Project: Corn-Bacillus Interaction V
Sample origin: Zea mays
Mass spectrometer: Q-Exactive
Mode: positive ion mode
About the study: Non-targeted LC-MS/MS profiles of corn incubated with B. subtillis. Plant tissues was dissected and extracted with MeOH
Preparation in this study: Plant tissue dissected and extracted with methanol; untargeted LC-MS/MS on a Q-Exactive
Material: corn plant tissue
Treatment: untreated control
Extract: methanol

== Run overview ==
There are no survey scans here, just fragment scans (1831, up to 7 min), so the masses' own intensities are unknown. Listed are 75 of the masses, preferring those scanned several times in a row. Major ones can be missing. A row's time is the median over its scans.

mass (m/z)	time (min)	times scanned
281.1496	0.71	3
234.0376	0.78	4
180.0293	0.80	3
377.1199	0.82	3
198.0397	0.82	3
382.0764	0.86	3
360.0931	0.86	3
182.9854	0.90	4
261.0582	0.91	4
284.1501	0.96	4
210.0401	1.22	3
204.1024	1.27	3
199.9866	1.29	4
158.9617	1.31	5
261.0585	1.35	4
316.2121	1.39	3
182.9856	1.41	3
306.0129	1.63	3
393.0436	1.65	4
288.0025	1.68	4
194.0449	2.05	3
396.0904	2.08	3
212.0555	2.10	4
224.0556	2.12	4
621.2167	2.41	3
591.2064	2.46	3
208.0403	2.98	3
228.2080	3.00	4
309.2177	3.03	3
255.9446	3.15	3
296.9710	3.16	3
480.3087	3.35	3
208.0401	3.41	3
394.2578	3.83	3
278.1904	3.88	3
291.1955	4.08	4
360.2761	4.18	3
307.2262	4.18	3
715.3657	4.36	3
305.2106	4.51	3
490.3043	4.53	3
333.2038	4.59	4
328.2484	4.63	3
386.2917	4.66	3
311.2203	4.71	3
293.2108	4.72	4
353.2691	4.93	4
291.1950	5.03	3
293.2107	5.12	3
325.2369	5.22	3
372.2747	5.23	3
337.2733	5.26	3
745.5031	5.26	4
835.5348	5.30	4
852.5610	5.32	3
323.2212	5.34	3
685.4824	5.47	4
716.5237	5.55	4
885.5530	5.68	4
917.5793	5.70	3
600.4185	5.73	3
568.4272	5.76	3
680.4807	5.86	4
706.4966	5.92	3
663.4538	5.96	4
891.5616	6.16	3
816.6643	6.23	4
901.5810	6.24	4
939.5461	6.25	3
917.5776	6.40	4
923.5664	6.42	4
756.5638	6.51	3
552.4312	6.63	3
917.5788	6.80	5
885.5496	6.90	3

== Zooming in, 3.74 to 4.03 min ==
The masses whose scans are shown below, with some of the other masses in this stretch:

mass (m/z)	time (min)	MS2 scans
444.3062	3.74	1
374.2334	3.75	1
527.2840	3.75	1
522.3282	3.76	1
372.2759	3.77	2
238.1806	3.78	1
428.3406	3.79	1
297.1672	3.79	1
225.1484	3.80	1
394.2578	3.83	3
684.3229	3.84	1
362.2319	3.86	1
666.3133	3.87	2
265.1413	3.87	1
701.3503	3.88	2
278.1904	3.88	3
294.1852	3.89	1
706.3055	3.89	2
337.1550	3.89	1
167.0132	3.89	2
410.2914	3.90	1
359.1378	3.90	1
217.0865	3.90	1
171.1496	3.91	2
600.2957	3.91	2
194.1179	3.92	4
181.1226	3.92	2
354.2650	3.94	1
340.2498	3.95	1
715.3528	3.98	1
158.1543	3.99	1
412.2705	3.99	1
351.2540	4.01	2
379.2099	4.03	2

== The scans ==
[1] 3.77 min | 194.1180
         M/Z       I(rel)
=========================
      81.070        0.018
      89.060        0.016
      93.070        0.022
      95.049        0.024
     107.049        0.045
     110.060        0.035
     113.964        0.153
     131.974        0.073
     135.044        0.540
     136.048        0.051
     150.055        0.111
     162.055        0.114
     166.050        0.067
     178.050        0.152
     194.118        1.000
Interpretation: C11H16NO2+; most likely C11H15NO2 as [M+H]+. No structure assigned.
Fragment ions:
93.070 C7H9+
95.049 C6H7O+
107.049 C7H7O+
110.060 C6H8NO+
135.044 C8H7O2+
150.055 C8H8NO2+
194.118 C11H16NO2+ (precursor)

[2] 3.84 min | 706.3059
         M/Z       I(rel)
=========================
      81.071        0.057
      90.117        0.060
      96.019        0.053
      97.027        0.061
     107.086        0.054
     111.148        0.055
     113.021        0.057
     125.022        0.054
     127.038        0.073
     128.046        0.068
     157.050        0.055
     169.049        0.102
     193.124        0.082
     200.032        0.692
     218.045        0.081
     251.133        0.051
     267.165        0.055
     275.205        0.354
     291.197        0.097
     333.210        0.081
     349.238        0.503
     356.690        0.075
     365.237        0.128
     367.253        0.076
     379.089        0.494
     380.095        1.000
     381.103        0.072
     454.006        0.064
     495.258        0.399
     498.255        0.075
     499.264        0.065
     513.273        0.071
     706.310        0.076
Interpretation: Low-mass fragments fit 107.086 C8H11+, 81.071 C6H9+.

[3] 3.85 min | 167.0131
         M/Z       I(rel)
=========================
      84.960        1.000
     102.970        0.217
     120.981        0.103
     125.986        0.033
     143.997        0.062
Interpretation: Likely inorganic or metal-containing ion.

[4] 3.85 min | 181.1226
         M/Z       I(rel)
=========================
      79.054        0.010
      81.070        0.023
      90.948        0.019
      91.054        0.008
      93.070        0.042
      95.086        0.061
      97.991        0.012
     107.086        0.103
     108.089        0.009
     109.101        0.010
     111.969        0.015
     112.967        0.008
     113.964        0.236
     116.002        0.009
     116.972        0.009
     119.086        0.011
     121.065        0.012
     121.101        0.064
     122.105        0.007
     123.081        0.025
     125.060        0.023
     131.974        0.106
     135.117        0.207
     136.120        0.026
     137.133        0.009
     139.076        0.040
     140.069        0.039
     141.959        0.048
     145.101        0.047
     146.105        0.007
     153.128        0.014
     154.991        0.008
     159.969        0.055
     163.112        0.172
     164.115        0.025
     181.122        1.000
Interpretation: C11H17O2+; most likely C11H16O2 as [M+H]+. No structure assigned.
Fragment ions:
79.054 C6H7+
81.070 C6H9+
93.070 C7H9+
95.086 C7H11+
107.086 C8H11+
109.101 C8H13+
119.086 C9H11+
121.065 C8H9O+
121.101 C9H13+
123.081 C8H11O+
125.060 C7H9O2+
135.117 C10H15+
139.076 C8H11O2+
145.101 C11H13+
153.128 C10H17O+
163.112 C11H15O+
181.122 C11H17O2+ (precursor)

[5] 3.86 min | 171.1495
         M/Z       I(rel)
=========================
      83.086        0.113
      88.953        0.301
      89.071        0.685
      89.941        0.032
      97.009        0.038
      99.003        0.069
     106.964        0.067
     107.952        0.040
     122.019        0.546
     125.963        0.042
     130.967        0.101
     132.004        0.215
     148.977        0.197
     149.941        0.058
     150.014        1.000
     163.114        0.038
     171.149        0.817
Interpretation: Tentative composition C9H19N2O+. The call may need more than this one scan. Some main peaks are unassigned, so the spectrum may be mixed.

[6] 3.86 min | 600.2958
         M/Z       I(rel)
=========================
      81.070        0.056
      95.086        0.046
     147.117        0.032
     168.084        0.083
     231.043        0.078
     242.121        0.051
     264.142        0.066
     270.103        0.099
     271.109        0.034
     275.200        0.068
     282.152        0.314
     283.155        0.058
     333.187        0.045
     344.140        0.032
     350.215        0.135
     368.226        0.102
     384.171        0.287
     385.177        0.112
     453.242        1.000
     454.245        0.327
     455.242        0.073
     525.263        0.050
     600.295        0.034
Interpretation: Tentative composition C28H46N3O9S+. This scan alone may not settle the call.
Fragment ions:
81.070 C6H9+
95.086 C7H11+
168.084 C9H14NS+
242.121 C12H20NO2S+
264.142 C15H22NOS+
275.200 C18H27O2+
282.152 C15H24NO2S+
525.263 C26H41N2O7S+
600.295 C28H46N3O9S+ (precursor)

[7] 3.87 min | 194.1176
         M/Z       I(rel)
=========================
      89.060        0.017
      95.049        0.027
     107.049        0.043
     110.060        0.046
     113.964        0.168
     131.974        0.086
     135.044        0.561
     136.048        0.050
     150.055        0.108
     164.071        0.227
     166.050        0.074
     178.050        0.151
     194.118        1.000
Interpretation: C11H16NO2+; most likely C11H15NO2 as [M+H]+. No structure assigned.
Fragment ions:
95.049 C6H7O+
107.049 C7H7O+
110.060 C6H8NO+
135.044 C8H7O2+
150.055 C8H8NO2+
164.071 C9H10NO2+
194.118 C11H16NO2+ (precursor)

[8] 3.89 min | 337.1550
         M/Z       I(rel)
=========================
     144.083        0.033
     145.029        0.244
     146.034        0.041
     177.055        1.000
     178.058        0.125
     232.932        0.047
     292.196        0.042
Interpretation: Likely COc1cc(C=CC(=O)NCCc2c[nH]c3ccccc23)ccc1O (C20H20N2O3, [M+H]+).
Fragment ions:
145.029 C9H5O2+
177.055 C10H9O3+ feruloyl acylium
Ranked candidates for C20H20N2O3 [M+H]+:
COc1cc(C=CC(=O)NCCc2c[nH]c3ccccc23)ccc1O 75%
other 25%

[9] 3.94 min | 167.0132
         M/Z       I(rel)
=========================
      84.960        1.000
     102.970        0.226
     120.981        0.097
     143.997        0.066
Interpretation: Likely inorganic or metal-containing ion.

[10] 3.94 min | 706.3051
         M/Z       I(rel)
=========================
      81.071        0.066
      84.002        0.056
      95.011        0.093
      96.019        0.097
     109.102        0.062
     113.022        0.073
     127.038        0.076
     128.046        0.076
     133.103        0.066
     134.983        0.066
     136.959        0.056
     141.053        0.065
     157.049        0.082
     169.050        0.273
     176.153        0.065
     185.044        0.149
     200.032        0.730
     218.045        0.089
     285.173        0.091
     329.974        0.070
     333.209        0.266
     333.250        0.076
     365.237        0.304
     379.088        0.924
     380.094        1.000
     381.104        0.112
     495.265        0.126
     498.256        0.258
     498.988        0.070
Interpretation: Low-mass fragments fit 109.102 C8H13+, 81.071 C6H9+.

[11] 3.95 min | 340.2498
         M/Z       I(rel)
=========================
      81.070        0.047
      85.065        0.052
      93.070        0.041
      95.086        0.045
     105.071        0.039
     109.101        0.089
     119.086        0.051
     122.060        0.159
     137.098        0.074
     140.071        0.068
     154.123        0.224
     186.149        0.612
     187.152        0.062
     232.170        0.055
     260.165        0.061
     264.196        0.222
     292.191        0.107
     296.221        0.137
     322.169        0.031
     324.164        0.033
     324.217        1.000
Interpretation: Tentative composition C19H34NO4+. This scan alone may not settle the call.
Fragment ions:
81.070 C6H9+
85.065 C5H9O+
93.070 C7H9+
95.086 C7H11+
109.101 C8H13+
119.086 C9H11+
122.060 C7H8NO+
140.071 C7H10NO2+
154.123 C9H16NO+
186.149 C10H20NO2+
260.165 C16H22NO2+
264.196 C16H26NO2+
292.191 C17H26NO3+
296.221 C17H30NO3+
324.217 C18H30NO4+

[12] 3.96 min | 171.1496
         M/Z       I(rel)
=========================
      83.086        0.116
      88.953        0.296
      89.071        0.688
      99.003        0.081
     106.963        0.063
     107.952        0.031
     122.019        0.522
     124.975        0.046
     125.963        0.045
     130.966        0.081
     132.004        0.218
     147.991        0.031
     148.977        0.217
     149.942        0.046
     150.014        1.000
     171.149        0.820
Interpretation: Tentative composition C9H19N2O+. The call may need more than this one scan. Some main peaks are unassigned, so the spectrum may be mixed.

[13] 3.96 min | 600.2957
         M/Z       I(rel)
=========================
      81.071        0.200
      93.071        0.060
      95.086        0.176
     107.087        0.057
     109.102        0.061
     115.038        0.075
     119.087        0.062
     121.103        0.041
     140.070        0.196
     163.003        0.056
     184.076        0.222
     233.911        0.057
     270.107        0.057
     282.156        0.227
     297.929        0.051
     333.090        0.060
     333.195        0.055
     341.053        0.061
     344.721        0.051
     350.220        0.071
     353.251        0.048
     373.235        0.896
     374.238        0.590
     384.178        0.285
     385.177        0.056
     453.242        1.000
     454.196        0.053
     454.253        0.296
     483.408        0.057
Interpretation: Low-mass fragments fit 119.087 C9H11+, 109.102 C8H13+, 107.087 C8H11+, 95.086 C7H11+, 93.071 C7H9+, 81.071 C6H9+.

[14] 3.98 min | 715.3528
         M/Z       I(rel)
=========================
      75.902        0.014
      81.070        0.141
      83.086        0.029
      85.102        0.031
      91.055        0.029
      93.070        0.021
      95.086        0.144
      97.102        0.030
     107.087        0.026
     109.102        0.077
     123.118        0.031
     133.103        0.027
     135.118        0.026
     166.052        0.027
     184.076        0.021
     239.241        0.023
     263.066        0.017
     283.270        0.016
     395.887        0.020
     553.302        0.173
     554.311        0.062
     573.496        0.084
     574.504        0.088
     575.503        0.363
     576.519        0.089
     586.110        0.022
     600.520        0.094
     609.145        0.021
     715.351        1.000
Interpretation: Composition C33H56NaO15+; not identified further. This scan alone may not settle the call.

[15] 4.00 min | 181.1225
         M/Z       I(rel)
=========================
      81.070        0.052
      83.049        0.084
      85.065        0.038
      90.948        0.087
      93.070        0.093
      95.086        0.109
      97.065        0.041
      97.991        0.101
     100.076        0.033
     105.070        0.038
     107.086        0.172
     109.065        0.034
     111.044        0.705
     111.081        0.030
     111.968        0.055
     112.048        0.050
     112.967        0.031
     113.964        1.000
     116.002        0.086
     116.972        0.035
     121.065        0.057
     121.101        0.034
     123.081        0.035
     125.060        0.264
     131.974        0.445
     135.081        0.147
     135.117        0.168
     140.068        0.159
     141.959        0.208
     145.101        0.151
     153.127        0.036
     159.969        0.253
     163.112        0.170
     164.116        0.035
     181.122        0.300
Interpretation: C11H17O2+; most likely C11H16O2 as [M+H]+. No structure assigned.

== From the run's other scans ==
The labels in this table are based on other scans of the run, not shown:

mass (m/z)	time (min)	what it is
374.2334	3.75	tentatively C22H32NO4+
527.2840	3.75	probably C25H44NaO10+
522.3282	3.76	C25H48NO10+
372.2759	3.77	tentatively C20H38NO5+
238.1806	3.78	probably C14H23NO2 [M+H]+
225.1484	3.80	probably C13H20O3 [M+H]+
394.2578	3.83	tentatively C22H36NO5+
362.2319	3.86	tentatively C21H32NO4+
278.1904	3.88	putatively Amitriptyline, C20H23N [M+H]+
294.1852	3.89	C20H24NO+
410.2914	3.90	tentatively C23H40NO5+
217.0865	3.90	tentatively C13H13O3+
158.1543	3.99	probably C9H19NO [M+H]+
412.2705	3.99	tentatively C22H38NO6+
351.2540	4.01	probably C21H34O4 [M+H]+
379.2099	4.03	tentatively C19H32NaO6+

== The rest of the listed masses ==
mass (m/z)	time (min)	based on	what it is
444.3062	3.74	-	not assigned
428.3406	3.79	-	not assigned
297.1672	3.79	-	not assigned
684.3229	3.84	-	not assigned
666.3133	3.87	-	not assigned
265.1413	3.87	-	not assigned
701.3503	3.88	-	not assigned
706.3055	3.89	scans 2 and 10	not assigned
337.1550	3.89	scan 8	likely COc1cc(C=CC(=O)NCCc2c[nH]c3ccccc23)ccc1O, C20H20N2O3 [M+H]+
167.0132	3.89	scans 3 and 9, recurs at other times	probably an inorganic or metal-containing ion (perhaps background, or a peak's tail)
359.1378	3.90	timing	probably [M+Na]+ of the molecule that gives 337.1550 (likely COc1cc(C=CC(=O)NCCc2c[nH]c3ccccc23)ccc1O)
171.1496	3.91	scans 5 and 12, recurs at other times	tentatively C9H19N2O+ (the spectrum may be mixed) (perhaps background, or a peak's tail)
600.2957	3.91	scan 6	tentatively C28H46N3O9S+
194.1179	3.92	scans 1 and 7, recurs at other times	probably C11H15NO2 [M+H]+ (perhaps background, or a peak's tail)
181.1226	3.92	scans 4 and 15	probably C11H16O2 [M+H]+
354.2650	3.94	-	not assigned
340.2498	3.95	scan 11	tentatively C19H34NO4+
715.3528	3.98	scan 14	probably C33H56NaO15+

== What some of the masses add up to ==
- At 3.89 min, 2 masses probably come from one molecule, likely COc1cc(C=CC(=O)NCCc2c[nH]c3ccccc23)ccc1O (C20H20N2O3): 337.1550 [M+H]+ and 359.1378 [M+Na]+.